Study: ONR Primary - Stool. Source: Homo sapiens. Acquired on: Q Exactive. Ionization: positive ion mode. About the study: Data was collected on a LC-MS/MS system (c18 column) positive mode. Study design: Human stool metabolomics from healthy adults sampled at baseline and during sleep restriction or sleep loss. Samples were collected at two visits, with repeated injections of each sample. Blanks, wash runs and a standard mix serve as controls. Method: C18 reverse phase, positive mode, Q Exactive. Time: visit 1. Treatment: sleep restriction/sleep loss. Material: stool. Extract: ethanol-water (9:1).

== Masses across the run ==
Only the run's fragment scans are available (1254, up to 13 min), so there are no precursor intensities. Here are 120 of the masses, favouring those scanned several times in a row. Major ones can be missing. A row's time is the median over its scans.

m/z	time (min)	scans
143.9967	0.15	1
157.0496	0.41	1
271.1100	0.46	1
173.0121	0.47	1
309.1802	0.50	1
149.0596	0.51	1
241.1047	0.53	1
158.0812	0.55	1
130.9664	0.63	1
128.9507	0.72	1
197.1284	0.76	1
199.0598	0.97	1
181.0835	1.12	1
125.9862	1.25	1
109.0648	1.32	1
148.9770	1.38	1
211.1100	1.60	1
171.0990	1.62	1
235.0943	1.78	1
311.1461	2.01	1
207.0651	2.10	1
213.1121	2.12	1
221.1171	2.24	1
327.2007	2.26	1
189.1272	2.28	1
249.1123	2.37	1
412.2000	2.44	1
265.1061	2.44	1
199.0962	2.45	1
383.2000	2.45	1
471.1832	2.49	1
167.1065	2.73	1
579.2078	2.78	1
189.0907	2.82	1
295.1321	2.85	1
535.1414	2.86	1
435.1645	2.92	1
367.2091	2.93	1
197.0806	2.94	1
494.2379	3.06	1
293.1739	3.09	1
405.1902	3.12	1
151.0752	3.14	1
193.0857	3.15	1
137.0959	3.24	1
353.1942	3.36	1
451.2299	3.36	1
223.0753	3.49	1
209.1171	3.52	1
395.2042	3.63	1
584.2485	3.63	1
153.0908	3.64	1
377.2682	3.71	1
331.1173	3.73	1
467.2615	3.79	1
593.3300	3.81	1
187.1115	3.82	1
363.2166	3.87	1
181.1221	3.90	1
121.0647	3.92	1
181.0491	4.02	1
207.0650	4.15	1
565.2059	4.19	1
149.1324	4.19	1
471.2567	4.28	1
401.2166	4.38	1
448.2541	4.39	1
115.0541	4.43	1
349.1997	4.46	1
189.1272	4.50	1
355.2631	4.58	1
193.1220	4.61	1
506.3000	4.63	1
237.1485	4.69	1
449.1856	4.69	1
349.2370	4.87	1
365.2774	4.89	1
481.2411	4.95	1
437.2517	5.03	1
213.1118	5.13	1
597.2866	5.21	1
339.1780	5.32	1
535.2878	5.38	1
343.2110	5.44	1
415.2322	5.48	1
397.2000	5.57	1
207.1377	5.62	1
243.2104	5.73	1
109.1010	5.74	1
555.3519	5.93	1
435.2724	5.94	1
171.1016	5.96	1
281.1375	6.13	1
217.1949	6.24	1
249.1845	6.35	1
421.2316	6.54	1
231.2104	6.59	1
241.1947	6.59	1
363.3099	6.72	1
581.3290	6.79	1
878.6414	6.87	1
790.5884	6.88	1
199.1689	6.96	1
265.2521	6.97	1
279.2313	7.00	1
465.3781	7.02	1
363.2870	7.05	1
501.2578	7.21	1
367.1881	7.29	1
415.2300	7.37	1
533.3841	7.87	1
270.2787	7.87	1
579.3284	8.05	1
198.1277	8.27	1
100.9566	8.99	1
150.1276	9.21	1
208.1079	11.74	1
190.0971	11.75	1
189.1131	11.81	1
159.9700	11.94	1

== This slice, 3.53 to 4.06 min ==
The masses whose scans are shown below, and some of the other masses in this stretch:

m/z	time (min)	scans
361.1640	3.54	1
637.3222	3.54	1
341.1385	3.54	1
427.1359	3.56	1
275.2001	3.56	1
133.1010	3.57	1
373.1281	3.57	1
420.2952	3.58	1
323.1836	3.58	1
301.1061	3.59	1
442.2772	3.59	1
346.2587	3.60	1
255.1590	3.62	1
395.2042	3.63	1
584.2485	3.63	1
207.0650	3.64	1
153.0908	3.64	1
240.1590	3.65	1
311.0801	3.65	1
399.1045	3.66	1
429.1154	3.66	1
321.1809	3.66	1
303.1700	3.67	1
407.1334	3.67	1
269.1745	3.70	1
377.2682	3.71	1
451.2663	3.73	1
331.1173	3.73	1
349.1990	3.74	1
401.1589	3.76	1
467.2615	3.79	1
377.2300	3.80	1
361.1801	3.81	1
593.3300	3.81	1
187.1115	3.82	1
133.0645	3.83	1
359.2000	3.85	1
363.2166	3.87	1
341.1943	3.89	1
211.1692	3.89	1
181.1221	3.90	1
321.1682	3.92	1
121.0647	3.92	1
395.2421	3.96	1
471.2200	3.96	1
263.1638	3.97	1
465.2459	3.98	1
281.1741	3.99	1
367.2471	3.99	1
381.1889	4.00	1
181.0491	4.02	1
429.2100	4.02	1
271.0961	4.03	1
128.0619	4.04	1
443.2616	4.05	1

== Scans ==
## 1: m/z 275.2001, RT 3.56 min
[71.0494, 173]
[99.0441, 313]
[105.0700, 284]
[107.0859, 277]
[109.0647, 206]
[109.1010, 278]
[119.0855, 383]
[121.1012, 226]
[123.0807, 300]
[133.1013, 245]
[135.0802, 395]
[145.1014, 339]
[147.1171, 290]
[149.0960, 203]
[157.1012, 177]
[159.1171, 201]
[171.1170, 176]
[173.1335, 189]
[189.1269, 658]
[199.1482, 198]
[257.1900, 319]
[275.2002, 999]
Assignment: The ion is C18H27O2+.
Fragment ions: 275.2002 C18H27O2+ precursor; 257.1900 C18H25O+ (loss of H2O); 199.1482 C15H19+ (loss of C3H8O2); 189.1269 C13H17O+ (loss of C5H10O); 171.1170 C13H15+ (loss of C5H12O2); 159.1171 C12H15+ (loss of C6H12O2); 157.1012 C12H13+ (loss of C6H14O2); 149.0960 C10H13O+ (loss of C8H14O); 147.1171 C11H15+ (loss of C7H12O2); 145.1014 C11H13+ (loss of C7H14O2); 135.0802 C9H11O+ (loss of C9H16O); 133.1013 C10H13+ (loss of C8H14O2); 123.0807 C8H11O+ (loss of C10H16O); 121.1012 C9H13+ (loss of C9H14O2); 119.0855 C9H11+ (loss of C9H16O2); 109.1010 C8H13+ (loss of C10H14O2); 109.0647 C7H9O+ (loss of C11H18O); 107.0859 C8H11+ (loss of C10H16O2); 105.0700 C8H9+ (loss of C10H18O2); 99.0441 C5H7O2+ (loss of C13H20); 71.0494 C4H7O+

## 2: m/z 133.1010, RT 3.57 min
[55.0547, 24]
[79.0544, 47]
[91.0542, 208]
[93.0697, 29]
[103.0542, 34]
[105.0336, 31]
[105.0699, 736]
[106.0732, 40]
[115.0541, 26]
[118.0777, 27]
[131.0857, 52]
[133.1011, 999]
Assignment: The ion is C10H13+.
Fragment ions: 133.1011 C10H13+ precursor; 105.0699 C8H9+ (loss of C2H4); 103.0542 C8H7+ (loss of C2H6); 91.0542 C7H7+ (loss of C3H6); 79.0544 C6H7+ (loss of C4H6)

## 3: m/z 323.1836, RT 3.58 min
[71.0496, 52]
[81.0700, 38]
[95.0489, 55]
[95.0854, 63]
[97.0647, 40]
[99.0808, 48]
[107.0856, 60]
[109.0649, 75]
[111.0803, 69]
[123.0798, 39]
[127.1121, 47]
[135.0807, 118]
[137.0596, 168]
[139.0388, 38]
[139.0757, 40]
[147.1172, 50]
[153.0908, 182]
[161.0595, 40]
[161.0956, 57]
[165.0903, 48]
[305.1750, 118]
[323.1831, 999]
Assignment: Tentative formulas, best first: C18H27O5+ 0.90. Under C18H27O5+: fragments: 305.1750 C18H25O4+, 165.0903 C10H13O2+, 161.0956 C11H13O+, 161.0595 C10H9O2+, 153.0908 C9H13O2+, 147.1172 C11H15+, 139.0757 C8H11O2+, 139.0388 C7H7O3+, 137.0596 C8H9O2+, 135.0807 C9H11O+, 127.1121 C8H15O+, 123.0798 C8H11O+, 111.0803 C7H11O+, 109.0649 C7H9O+, 107.0856 C8H11+, 99.0808 C6H11O+, 97.0647 C6H9O+, 95.0854 C7H11+, 95.0489 C6H7O+, 81.0700 C6H9+, 71.0496 C4H7O+. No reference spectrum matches.

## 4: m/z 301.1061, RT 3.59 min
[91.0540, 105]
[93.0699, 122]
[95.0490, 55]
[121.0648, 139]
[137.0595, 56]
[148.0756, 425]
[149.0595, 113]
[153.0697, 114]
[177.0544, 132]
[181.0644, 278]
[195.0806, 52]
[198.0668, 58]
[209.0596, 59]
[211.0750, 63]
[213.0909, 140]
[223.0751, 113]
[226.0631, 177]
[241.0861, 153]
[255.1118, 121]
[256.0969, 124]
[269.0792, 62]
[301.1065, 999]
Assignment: Best ion formula, uncertain: C17H17O5+.
Fragment ions: 301.1065 C17H17O5+ precursor; 241.0861 C15H13O3+ (loss of C2H4O2); 226.0631 C14H10O3+•; 223.0751 C15H11O2+ (loss of C2H6O3); 213.0909 C14H13O2+ (loss of C3H4O3); 211.0750 C14H11O2+ (loss of C3H6O3); 209.0596 C14H9O2+ (loss of C3H8O3); 198.0668 C13H10O2+•; 195.0806 C14H11O+ (loss of C3H6O4); 181.0644 C13H9O+ (loss of C4H8O4); 177.0544 C10H9O3+ (loss of C7H8O2); 153.0697 C12H9+ (loss of C5H8O5); 149.0595 C9H9O2+ (loss of C8H8O3); 137.0595 C8H9O2+ (loss of C9H8O3); 121.0648 C8H9O+ (loss of C9H8O4); 95.0490 C6H7O+; 93.0699 C7H9+; 91.0540 C7H7+

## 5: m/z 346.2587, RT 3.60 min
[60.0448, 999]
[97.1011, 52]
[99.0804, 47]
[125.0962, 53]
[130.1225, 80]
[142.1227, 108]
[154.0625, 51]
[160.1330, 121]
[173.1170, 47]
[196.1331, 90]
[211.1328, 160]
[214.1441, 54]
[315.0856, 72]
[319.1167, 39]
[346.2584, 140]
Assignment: Likely formula C18H35NO5 ([M+H]+, ion C18H36NO5+). A better scan would help confirm this.
Fragment ions: 346.2584 C18H36NO5+ precursor; 214.1441 C11H20NO3+ (loss of C7H16O2); 173.1170 C9H17O3+ (loss of C9H19NO2); 160.1330 C8H18NO2+ (loss of C10H18O3); 142.1227 C8H16NO+; 130.1225 C7H16NO+; 125.0962 C8H13O+; 99.0804 C6H11O+; 97.1011 C7H13+; 60.0448 C2H6NO+

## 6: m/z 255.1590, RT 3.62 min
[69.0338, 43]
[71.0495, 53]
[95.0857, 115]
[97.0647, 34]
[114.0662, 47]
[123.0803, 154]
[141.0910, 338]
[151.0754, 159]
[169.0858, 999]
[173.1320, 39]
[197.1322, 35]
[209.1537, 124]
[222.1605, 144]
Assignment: The ion is C14H23O4+.
Fragment ions: 209.1537 C13H21O2+ (loss of CH2O2); 169.0858 C9H13O3+ (loss of C5H10O); 151.0754 C9H11O2+ (loss of C5H12O2); 141.0910 C8H13O2+ (loss of C6H10O2); 123.0803 C8H11O+ (loss of C6H12O3); 95.0857 C7H11+ (loss of C7H12O4); 71.0495 C4H7O+ (loss of C10H16O3); 69.0338 C4H5O+ (loss of C10H18O3)

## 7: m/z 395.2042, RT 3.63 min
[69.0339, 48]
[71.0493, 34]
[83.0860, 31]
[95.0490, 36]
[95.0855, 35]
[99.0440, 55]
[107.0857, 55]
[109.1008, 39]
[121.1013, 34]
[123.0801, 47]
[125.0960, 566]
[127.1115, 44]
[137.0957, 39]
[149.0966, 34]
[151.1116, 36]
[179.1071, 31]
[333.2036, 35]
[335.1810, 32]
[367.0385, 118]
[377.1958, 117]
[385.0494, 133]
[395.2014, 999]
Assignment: Low-mass fragments fit 151.1116 C10H15O+, 149.0966 C10H13O+, 137.0957 C9H13O+, 127.1115 C8H15O+, 125.0960 C8H13O+, 123.0801 C8H11O+, 121.1013 C9H13+, 109.1008 C8H13+, 107.0857 C8H11+, 99.0440 C5H7O2+, 95.0855 C7H11+, 95.0490 C6H7O+, 83.0860 C6H11+, 71.0493 C4H7O+, 69.0339 C4H5O+. Tentative formulas, best first: C19H32NaO7+ 0.37. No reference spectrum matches.

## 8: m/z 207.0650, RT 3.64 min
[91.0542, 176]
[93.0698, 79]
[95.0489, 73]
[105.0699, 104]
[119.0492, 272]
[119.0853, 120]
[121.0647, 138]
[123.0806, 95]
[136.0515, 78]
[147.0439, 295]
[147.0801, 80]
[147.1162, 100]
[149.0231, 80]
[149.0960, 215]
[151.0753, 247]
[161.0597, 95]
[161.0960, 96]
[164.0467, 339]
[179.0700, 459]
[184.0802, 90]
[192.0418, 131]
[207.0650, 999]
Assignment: The ion is C11H11O4+.
Fragment ions: 207.0650 C11H11O4+ precursor; 192.0418 C10H8O4+•; 179.0700 C10H11O3+ (loss of CO); 164.0467 C9H8O3+•; 161.0597 C10H9O2+ (loss of CH2O2); 151.0753 C9H11O2+ (loss of C2O2); 149.0231 C8H5O3+ (loss of C3H6O); 147.0439 C9H7O2+ (loss of C2H4O2); 136.0515 C8H8O2+•; 123.0806 C8H11O+ (loss of C3O3); 121.0647 C8H9O+ (loss of C3H2O3); 119.0853 C9H11+ (loss of C2O4); 119.0492 C8H7O+ (loss of C3H4O3); 105.0699 C8H9+ (loss of C3H2O4); 95.0489 C6H7O+ (loss of C5H4O3); 93.0698 C7H9+ (loss of C4H2O4); 91.0542 C7H7+ (loss of C4H4O4)

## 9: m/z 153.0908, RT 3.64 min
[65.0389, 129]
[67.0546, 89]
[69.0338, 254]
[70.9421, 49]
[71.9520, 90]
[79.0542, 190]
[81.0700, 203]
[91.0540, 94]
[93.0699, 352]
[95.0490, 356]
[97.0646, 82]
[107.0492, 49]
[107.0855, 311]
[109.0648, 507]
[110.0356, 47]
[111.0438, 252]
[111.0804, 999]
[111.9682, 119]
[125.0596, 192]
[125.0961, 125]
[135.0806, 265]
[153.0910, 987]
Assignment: The ion is C9H13O2+.
Fragment ions: 153.0910 C9H13O2+ precursor; 135.0806 C9H11O+ (loss of H2O); 125.0961 C8H13O+ (loss of CO); 125.0596 C7H9O2+ (loss of C2H4); 111.0804 C7H11O+ (loss of C2H2O); 111.0438 C6H7O2+ (loss of C3H6); 109.0648 C7H9O+ (loss of C2H4O); 107.0855 C8H11+ (loss of CH2O2); 107.0492 C7H7O+ (loss of C2H6O); 97.0646 C6H9O+ (loss of C3H4O); 95.0490 C6H7O+ (loss of C3H6O); 93.0699 C7H9+ (loss of C2H4O2); 91.0540 C7H7+ (loss of C2H6O2); 81.0700 C6H9+ (loss of C3H4O2); 79.0542 C6H7+ (loss of C3H6O2); 69.0338 C4H5O+ (loss of C5H8O); 67.0546 C5H7+ (loss of C4H6O2); 65.0389 C5H5+ (loss of C4H8O2)

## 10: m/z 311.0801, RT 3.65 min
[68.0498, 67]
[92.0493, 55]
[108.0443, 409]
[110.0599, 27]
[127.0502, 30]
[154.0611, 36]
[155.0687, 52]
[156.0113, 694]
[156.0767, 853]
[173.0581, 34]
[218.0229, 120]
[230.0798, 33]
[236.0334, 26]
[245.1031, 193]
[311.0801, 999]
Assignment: [M+H]+ of Sulfadimethoxine (C12H14N4O4S); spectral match. COc1cc(NS(=O)(=O)c2ccc(N)cc2)nc(OC)n1.
Fragment ions: 311.0801 C12H15N4O4S+ precursor; 245.1031 C12H13N4O2+ (loss of H2O2S); 218.0229 C6H8N3O4S+ (*S(=O)(=O)Nc1cc(OC)nc(OC)n1); 156.0767 C6H10N3O2+ (*Nc1cc(OC)nc(OC)n1); 156.0113 C6H6NO2S+ (*S(=O)(=O)c1ccc(N)cc1); 154.0611 C6H8N3O2+ (*Nc1cc(OC)nc(OC)n1); 127.0502 C5H7N2O2+ (loss of C7H8N2O2S); 110.0599 C6H8NO+; 108.0443 C6H6NO+; 92.0493 C6H6N+ (*c1ccc(N)cc1)

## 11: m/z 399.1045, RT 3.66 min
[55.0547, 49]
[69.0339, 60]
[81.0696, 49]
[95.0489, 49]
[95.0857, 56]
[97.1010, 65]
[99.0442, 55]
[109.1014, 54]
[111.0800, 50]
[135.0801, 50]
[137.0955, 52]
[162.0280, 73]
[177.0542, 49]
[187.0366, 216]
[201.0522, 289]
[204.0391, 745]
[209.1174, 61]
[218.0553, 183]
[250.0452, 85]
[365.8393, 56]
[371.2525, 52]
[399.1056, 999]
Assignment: Likely formula C19H20O8 ([M+Na]+, ion C19H20NaO8+).
Fragment ions: 399.1056 C19H20NaO8+ precursor; 250.0452 C10H11NaO6+•; 218.0553 C10H11NaO4+•; 209.1174 C12H17O3+ (loss of C7H3NaO5); 204.0391 C9H9NaO4+•; 201.0522 C10H10NaO3+ (loss of C9H10O5); 187.0366 C9H8NaO3+; 177.0542 C10H9O3+; 137.0955 C9H13O+; 135.0801 C9H11O+; 111.0800 C7H11O+; 109.1014 C8H13+; 99.0442 C5H7O2+; 97.1010 C7H13+; 95.0857 C7H11+; 95.0489 C6H7O+; 81.0696 C6H9+; 69.0339 C4H5O+; 55.0547 C4H7+
Candidates for C19H20O8 [M+Na]+, with the chance of each: COc1cc(C(=O)COc2c(OC)cc(C=O)cc2OC)cc(OC)c1O (in silico) (0.07); COc1cc(C(=O)C(CO)Oc2c(OC)cc(C=O)cc2OC)ccc1O (in silico) (0.06); not listed (0.87)

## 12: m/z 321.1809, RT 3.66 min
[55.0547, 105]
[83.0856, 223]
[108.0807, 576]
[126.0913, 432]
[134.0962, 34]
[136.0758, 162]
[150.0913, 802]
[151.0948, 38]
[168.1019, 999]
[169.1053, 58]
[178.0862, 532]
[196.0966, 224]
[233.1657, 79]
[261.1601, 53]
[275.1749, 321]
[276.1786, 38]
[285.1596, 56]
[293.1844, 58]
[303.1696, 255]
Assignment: Likely formula C17H24N2O4 ([M+H]+, ion C17H25N2O4+).
Fragment ions: 303.1696 C17H23N2O3+ (loss of H2O); 285.1596 C17H21N2O2+ (loss of 2 H2O); 275.1749 C16H23N2O2+ (loss of CH2O2); 261.1601 C15H21N2O2+ (loss of C2H4O2); 233.1657 C14H21N2O+ (loss of C3H4O3); 196.0966 C10H14NO3+ (loss of C7H11NO); 178.0862 C10H12NO2+ (loss of C7H13NO2); 168.1019 C9H14NO2+ (loss of C8H11NO2); 150.0913 C9H12NO+ (loss of C8H13NO3); 136.0758 C8H10NO+ (loss of C9H15NO3); 126.0913 C7H12NO+ (loss of C10H13NO3); 108.0807 C7H10N+; 83.0856 C6H11+; 55.0547 C4H7+

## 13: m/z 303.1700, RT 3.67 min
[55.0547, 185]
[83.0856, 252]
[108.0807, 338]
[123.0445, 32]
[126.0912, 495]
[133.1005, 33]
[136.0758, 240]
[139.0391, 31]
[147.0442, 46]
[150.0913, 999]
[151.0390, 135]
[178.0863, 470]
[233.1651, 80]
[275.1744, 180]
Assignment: Comes out with scan 12, and the two masses fit one molecule, C17H24N2O4, as [M+H]+ there and [M+H-H2O]+ here. The ion is then C17H23N2O3+.
Fragment ions: 275.1744 C16H23N2O2+ (loss of CO); 233.1651 C14H21N2O+ (loss of C3H2O2); 178.0863 C10H12NO2+ (loss of C7H11NO); 151.0390 C8H7O3+ (loss of C9H16N2); 150.0913 C9H12NO+ (loss of C8H11NO2); 147.0442 C9H7O2+ (loss of C8H16N2O); 136.0758 C8H10NO+ (loss of C9H13NO2); 126.0912 C7H12NO+ (loss of C10H11NO2); 108.0807 C7H10N+ (loss of C10H13NO3); 83.0856 C6H11+; 55.0547 C4H7+

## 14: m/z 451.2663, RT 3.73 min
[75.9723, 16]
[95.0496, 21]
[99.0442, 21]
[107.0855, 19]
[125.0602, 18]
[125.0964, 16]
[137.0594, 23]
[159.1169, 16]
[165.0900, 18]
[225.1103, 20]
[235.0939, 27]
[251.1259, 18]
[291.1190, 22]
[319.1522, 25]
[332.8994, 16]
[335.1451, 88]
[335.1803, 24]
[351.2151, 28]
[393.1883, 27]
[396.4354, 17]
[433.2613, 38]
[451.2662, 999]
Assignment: Best ion formula, uncertain: C23H40NaO7+.
Fragment ions: 451.2662 C23H40NaO7+ precursor; 393.1883 C19H30NaO7+ (loss of C4H10); 335.1451 C16H24NaO6+ (loss of C7H16O); 319.1522 C16H24NaO5+ (loss of C7H16O2); 251.1259 C12H20NaO4+; 235.0939 C11H16NaO4+; 225.1103 C10H18NaO4+; 165.0900 C10H13O2+; 159.1169 C12H15+; 137.0594 C8H9O2+; 125.0964 C8H13O+; 125.0602 C7H9O2+; 107.0855 C8H11+; 99.0442 C5H7O2+; 95.0496 C6H7O+

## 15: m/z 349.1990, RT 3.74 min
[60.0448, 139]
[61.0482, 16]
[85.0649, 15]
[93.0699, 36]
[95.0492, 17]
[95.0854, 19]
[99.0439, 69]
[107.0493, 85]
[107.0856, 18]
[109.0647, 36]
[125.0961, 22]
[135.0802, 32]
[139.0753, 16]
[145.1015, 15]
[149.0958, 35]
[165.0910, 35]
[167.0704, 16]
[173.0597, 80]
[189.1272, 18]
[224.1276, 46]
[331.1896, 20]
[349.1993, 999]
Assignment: Best ion formula, uncertain: C20H29O5+. A better scan would help confirm this.
Fragment ions: 349.1993 C20H29O5+ precursor; 331.1896 C20H27O4+ (loss of H2O); 189.1272 C13H17O+ (loss of C7H12O4); 173.0597 C11H9O2+ (loss of C9H20O3); 167.0704 C9H11O3+ (loss of C11H18O2); 165.0910 C10H13O2+ (loss of C10H16O3); 149.0958 C10H13O+; 145.1015 C11H13+; 139.0753 C8H11O2+; 135.0802 C9H11O+; 125.0961 C8H13O+; 109.0647 C7H9O+; 107.0856 C8H11+; 107.0493 C7H7O+; 99.0439 C5H7O2+; 95.0854 C7H11+; 95.0492 C6H7O+; 93.0699 C7H9+; 85.0649 C5H9O+

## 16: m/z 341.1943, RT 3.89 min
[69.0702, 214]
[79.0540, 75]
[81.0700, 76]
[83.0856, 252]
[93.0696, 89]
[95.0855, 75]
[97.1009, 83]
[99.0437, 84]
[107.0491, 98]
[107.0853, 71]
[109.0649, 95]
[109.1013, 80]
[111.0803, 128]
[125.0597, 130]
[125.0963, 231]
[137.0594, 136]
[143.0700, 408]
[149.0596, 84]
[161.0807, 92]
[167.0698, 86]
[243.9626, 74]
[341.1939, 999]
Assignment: The ion is C18H29O6+. A better scan would help confirm this.
Fragment ions: 341.1939 C18H29O6+ precursor; 167.0698 C9H11O3+ (loss of C9H18O3); 161.0807 C7H13O4+ (loss of C11H16O2); 149.0596 C9H9O2+ (loss of C9H20O4); 143.0700 C7H11O3+ (loss of C11H18O3); 137.0594 C8H9O2+; 125.0963 C8H13O+; 125.0597 C7H9O2+; 111.0803 C7H11O+; 109.1013 C8H13+; 109.0649 C7H9O+; 107.0853 C8H11+; 107.0491 C7H7O+; 99.0437 C5H7O2+; 97.1009 C7H13+; 95.0855 C7H11+; 93.0696 C7H9+; 83.0856 C6H11+; 81.0700 C6H9+; 79.0540 C6H7+; 69.0702 C5H9+

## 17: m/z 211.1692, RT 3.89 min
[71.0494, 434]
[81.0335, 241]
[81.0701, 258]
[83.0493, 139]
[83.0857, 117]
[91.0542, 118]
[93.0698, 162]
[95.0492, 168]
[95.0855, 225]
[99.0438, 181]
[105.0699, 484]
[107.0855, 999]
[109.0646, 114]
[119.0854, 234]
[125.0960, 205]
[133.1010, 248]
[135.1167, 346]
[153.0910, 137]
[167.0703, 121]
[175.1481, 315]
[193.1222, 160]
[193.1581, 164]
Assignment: Likely formula C13H22O2 ([M+H]+, ion C13H23O2+).
Fragment ions: 193.1581 C13H21O+ (loss of H2O); 175.1481 C13H19+ (loss of 2 H2O); 153.0910 C9H13O2+ (loss of C4H10); 135.1167 C10H15+ (loss of C3H8O2); 133.1010 C10H13+; 125.0960 C8H13O+ (loss of C5H10O); 109.0646 C7H9O+ (loss of C6H14O); 107.0855 C8H11+ (loss of C5H12O2); 105.0699 C8H9+; 99.0438 C5H7O2+ (loss of C8H16); 95.0855 C7H11+ (loss of C6H12O2); 95.0492 C6H7O+ (loss of C7H16O); 93.0698 C7H9+ (loss of C6H14O2); 91.0542 C7H7+; 83.0857 C6H11+ (loss of C7H12O2); 83.0493 C5H7O+ (loss of C8H16O); 81.0701 C6H9+ (loss of C7H14O2); 81.0335 C5H5O+ (loss of C8H18O); 71.0494 C4H7O+ (loss of C9H16O)
Candidates for C13H22O2 [M+H]+, with the chance of each: CC(=O)CCC=C(C)CCC(=O)C(C)C (in silico) (0.09); C=C1CCC(O)C(C)(C)C1CCC(C)=O (0.07); 4-(4-hydroxy-2,6,6-trimethylcyclohexen-1-yl)butan-2-one, CC(=O)CCC1=C(C)CC(O)CC1(C)C (0.04); not listed (0.80)

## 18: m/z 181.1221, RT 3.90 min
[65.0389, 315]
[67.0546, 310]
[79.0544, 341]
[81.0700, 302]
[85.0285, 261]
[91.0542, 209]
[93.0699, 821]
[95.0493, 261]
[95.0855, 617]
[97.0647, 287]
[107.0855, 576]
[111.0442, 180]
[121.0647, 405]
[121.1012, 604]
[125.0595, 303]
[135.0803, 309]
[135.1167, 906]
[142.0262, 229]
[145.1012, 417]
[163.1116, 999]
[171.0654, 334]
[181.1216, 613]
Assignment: Likely formula C11H16O2 ([M+H]+, ion C11H17O2+).
Fragment ions: 181.1216 C11H17O2+ precursor; 163.1116 C11H15O+ (loss of H2O); 145.1012 C11H13+ (loss of 2 H2O); 135.1167 C10H15+ (loss of CH2O2); 135.0803 C9H11O+ (loss of C2H6O); 125.0595 C7H9O2+ (loss of C4H8); 121.1012 C9H13+ (loss of C2H4O2); 121.0647 C8H9O+ (loss of C3H8O); 111.0442 C6H7O2+ (loss of C5H10); 107.0855 C8H11+ (loss of C3H6O2); 97.0647 C6H9O+ (loss of C5H8O); 95.0855 C7H11+ (loss of C4H6O2); 95.0493 C6H7O+ (loss of C5H10O); 93.0699 C7H9+ (loss of C4H8O2); 91.0542 C7H7+ (loss of C4H10O2); 85.0285 C4H5O2+ (loss of C7H12); 81.0700 C6H9+ (loss of C5H8O2); 79.0544 C6H7+ (loss of C5H10O2); 67.0546 C5H7+ (loss of C6H10O2); 65.0389 C5H5+ (loss of C6H12O2)
Candidates for C11H16O2 [M+H]+, with the chance of each: Dihydroactinidiolide, CC1(C)CCCC2(C)OC(=O)C=C12 (0.46); 2-[(E)-hex-1-enyl]-2,3-dihydropyran-6-one, CCCCC=CC1CC=CC(=O)O1 (0.08); not listed (0.46)

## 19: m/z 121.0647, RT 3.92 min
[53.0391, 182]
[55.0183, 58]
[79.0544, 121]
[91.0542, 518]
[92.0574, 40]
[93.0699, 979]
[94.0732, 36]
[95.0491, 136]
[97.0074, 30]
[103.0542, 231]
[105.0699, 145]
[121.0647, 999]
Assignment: The ion is C8H9O+.
Fragment ions: 121.0647 C8H9O+ precursor; 103.0542 C8H7+ (loss of H2O); 95.0491 C6H7O+ (loss of C2H2); 93.0699 C7H9+ (loss of CO); 91.0542 C7H7+ (loss of CH2O); 79.0544 C6H7+ (loss of C2H2O); 55.0183 C3H3O+ (loss of C5H6); 53.0391 C4H5+ (loss of C4H4O)

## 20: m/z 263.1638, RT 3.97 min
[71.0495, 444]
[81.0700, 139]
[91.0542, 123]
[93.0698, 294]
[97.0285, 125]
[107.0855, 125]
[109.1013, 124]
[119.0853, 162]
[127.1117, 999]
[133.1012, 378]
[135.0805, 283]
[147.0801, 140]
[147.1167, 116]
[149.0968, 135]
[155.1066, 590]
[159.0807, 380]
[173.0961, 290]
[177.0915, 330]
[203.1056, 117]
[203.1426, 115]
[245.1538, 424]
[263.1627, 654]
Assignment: The ion is C16H23O3+.
Fragment ions: 263.1627 C16H23O3+ precursor; 245.1538 C16H21O2+ (loss of H2O); 203.1426 C14H19O+ (loss of C2H4O2); 177.0915 C11H13O2+ (loss of C5H10O); 173.0961 C12H13O+ (loss of C4H10O2); 159.0807 C11H11O+ (loss of C5H12O2); 155.1066 C9H15O2+ (loss of C7H8O); 149.0968 C10H13O+ (loss of C6H10O2); 147.1167 C11H15+ (loss of C5H8O3); 147.0801 C10H11O+ (loss of C6H12O2); 135.0805 C9H11O+ (loss of C7H12O2); 133.1012 C10H13+ (loss of C6H10O3); 127.1117 C8H15O+ (loss of C8H8O2); 119.0853 C9H11+ (loss of C7H12O3); 109.1013 C8H13+ (loss of C8H10O3); 107.0855 C8H11+ (loss of C8H12O3); 97.0285 C5H5O2+ (loss of C11H18O); 93.0698 C7H9+ (loss of C9H14O3); 91.0542 C7H7+ (loss of C9H16O3); 81.0700 C6H9+ (loss of C10H14O3); 71.0495 C4H7O+ (loss of C12H16O2)

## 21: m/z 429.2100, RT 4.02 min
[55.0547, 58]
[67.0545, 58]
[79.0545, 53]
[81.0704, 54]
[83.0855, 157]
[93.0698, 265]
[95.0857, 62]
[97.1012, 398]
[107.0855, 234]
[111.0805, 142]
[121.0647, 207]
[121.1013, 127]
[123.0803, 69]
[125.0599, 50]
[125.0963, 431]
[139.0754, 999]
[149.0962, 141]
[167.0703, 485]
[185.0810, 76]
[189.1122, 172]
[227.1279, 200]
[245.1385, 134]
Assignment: The ion is C21H33O9+.
Fragment ions: 245.1385 C12H21O5+ (loss of C9H12O4); 227.1279 C12H19O4+; 189.1122 C9H17O4+; 185.0810 C9H13O4+; 167.0703 C9H11O3+; 149.0962 C10H13O+; 139.0754 C8H11O2+; 125.0963 C8H13O+; 125.0599 C7H9O2+; 123.0803 C8H11O+; 121.1013 C9H13+; 121.0647 C8H9O+; 111.0805 C7H11O+; 107.0855 C8H11+; 97.1012 C7H13+; 95.0857 C7H11+; 93.0698 C7H9+; 83.0855 C6H11+; 81.0704 C6H9+; 79.0545 C6H7+; 67.0545 C5H7+; 55.0547 C4H7+

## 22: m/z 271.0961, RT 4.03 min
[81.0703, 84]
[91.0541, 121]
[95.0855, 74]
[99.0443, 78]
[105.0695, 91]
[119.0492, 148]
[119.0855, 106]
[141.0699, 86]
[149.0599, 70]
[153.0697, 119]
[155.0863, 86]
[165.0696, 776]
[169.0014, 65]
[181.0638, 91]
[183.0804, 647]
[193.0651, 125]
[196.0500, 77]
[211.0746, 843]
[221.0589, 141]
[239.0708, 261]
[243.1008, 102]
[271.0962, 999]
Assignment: Likely formula C16H14O4 ([M+H]+, ion C16H15O4+).
Fragment ions: 271.0962 C16H15O4+ precursor; 243.1008 C15H15O3+ (loss of CO); 239.0708 C15H11O3+ (loss of CH4O); 221.0589 C15H9O2+; 211.0746 C14H11O2+ (loss of C2H4O2); 193.0651 C14H9O+ (loss of C2H6O3); 183.0804 C13H11O+ (loss of C3H4O3); 181.0638 C13H9O+ (loss of C3H6O3); 165.0696 C13H9+ (loss of C3H6O4); 155.0863 C12H11+ (loss of C4H4O4); 153.0697 C12H9+ (loss of C4H6O4); 149.0599 C9H9O2+ (loss of C7H6O2); 141.0699 C11H9+ (loss of C5H6O4); 119.0855 C9H11+ (loss of C7H4O4); 119.0492 C8H7O+ (loss of C8H8O3); 105.0695 C8H9+ (loss of C8H6O4); 99.0443 C5H7O2+ (loss of C11H8O2); 91.0541 C7H7+ (loss of C9H8O4); 81.0703 C6H9+ (loss of C10H6O4)
Candidates for C16H14O4 [M+H]+, with the chance of each: COc1cc(C=Cc2ccc(O)c(C=O)c2)ccc1O (0.12); COc1cc(C=Cc2ccc(O)cc2)cc(C=O)c1O (in silico) (0.05); not listed (0.83)

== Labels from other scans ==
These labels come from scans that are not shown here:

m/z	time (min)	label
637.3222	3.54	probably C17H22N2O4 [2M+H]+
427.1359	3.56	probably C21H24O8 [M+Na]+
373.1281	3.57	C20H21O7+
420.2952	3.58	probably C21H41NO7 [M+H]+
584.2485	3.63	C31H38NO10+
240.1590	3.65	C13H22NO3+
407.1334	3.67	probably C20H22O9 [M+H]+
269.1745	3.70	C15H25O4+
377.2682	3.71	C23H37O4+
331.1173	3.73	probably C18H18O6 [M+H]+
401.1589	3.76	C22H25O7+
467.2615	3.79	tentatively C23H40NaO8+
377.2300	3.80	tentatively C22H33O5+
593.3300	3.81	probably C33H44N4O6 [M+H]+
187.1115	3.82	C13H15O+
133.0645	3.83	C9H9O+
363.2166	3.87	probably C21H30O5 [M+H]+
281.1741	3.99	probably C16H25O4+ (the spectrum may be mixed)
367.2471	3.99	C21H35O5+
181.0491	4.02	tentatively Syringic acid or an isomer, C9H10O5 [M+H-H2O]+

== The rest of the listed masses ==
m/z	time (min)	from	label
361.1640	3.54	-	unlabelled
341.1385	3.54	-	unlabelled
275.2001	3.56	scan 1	C18H27O2+
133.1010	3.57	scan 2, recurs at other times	C10H13+ (perhaps background, or a peak's tail)
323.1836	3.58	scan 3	unlabelled
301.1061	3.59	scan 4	tentatively C17H17O5+
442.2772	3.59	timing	probably [M+Na]+ of the molecule that gives 420.2952 (C21H41NO7)
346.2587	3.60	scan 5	probably C18H35NO5 [M+H]+
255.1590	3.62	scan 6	C14H23O4+
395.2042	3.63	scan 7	unlabelled
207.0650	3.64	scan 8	C11H11O4+
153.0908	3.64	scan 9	C9H13O2+
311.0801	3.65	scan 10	putatively Sulfadimethoxine, C12H14N4O4S [M+H]+, often an added standard
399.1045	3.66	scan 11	probably C19H20O8 [M+Na]+
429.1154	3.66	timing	probably [M+Na]+ of the molecule that gives 407.1334 (C20H22O9)
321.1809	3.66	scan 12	probably C17H24N2O4 [M+H]+
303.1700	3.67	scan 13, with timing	probably [M+H-H2O]+ of the molecule that gives 321.1809 (C17H24N2O4)
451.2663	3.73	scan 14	tentatively C23H40NaO7+
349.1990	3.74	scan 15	tentatively C20H29O5+
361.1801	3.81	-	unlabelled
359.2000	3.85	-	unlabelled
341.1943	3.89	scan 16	probably C18H29O6+
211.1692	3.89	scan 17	probably C13H22O2 [M+H]+
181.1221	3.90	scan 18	probably C11H16O2 [M+H]+
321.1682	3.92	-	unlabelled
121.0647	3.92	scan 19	C8H9O+
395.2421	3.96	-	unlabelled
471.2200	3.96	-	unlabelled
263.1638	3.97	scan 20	C16H23O3+
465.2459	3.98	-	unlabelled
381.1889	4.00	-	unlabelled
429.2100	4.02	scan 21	C21H33O9+
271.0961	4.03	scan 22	probably C16H14O4 [M+H]+
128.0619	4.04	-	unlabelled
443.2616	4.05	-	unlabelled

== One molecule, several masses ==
- At 3.58 min, 2 masses probably come from one molecule, C21H41NO7: 420.2952 [M+H]+ and 442.2772 [M+Na]+.
- At 3.66 min, 2 masses probably come from one molecule, C17H24N2O4: 321.1809 [M+H]+ and 303.1700 [M+H-H2O]+.
- At 3.67 min, 2 masses probably come from one molecule, C20H22O9: 407.1334 [M+H]+ and 429.1154 [M+Na]+.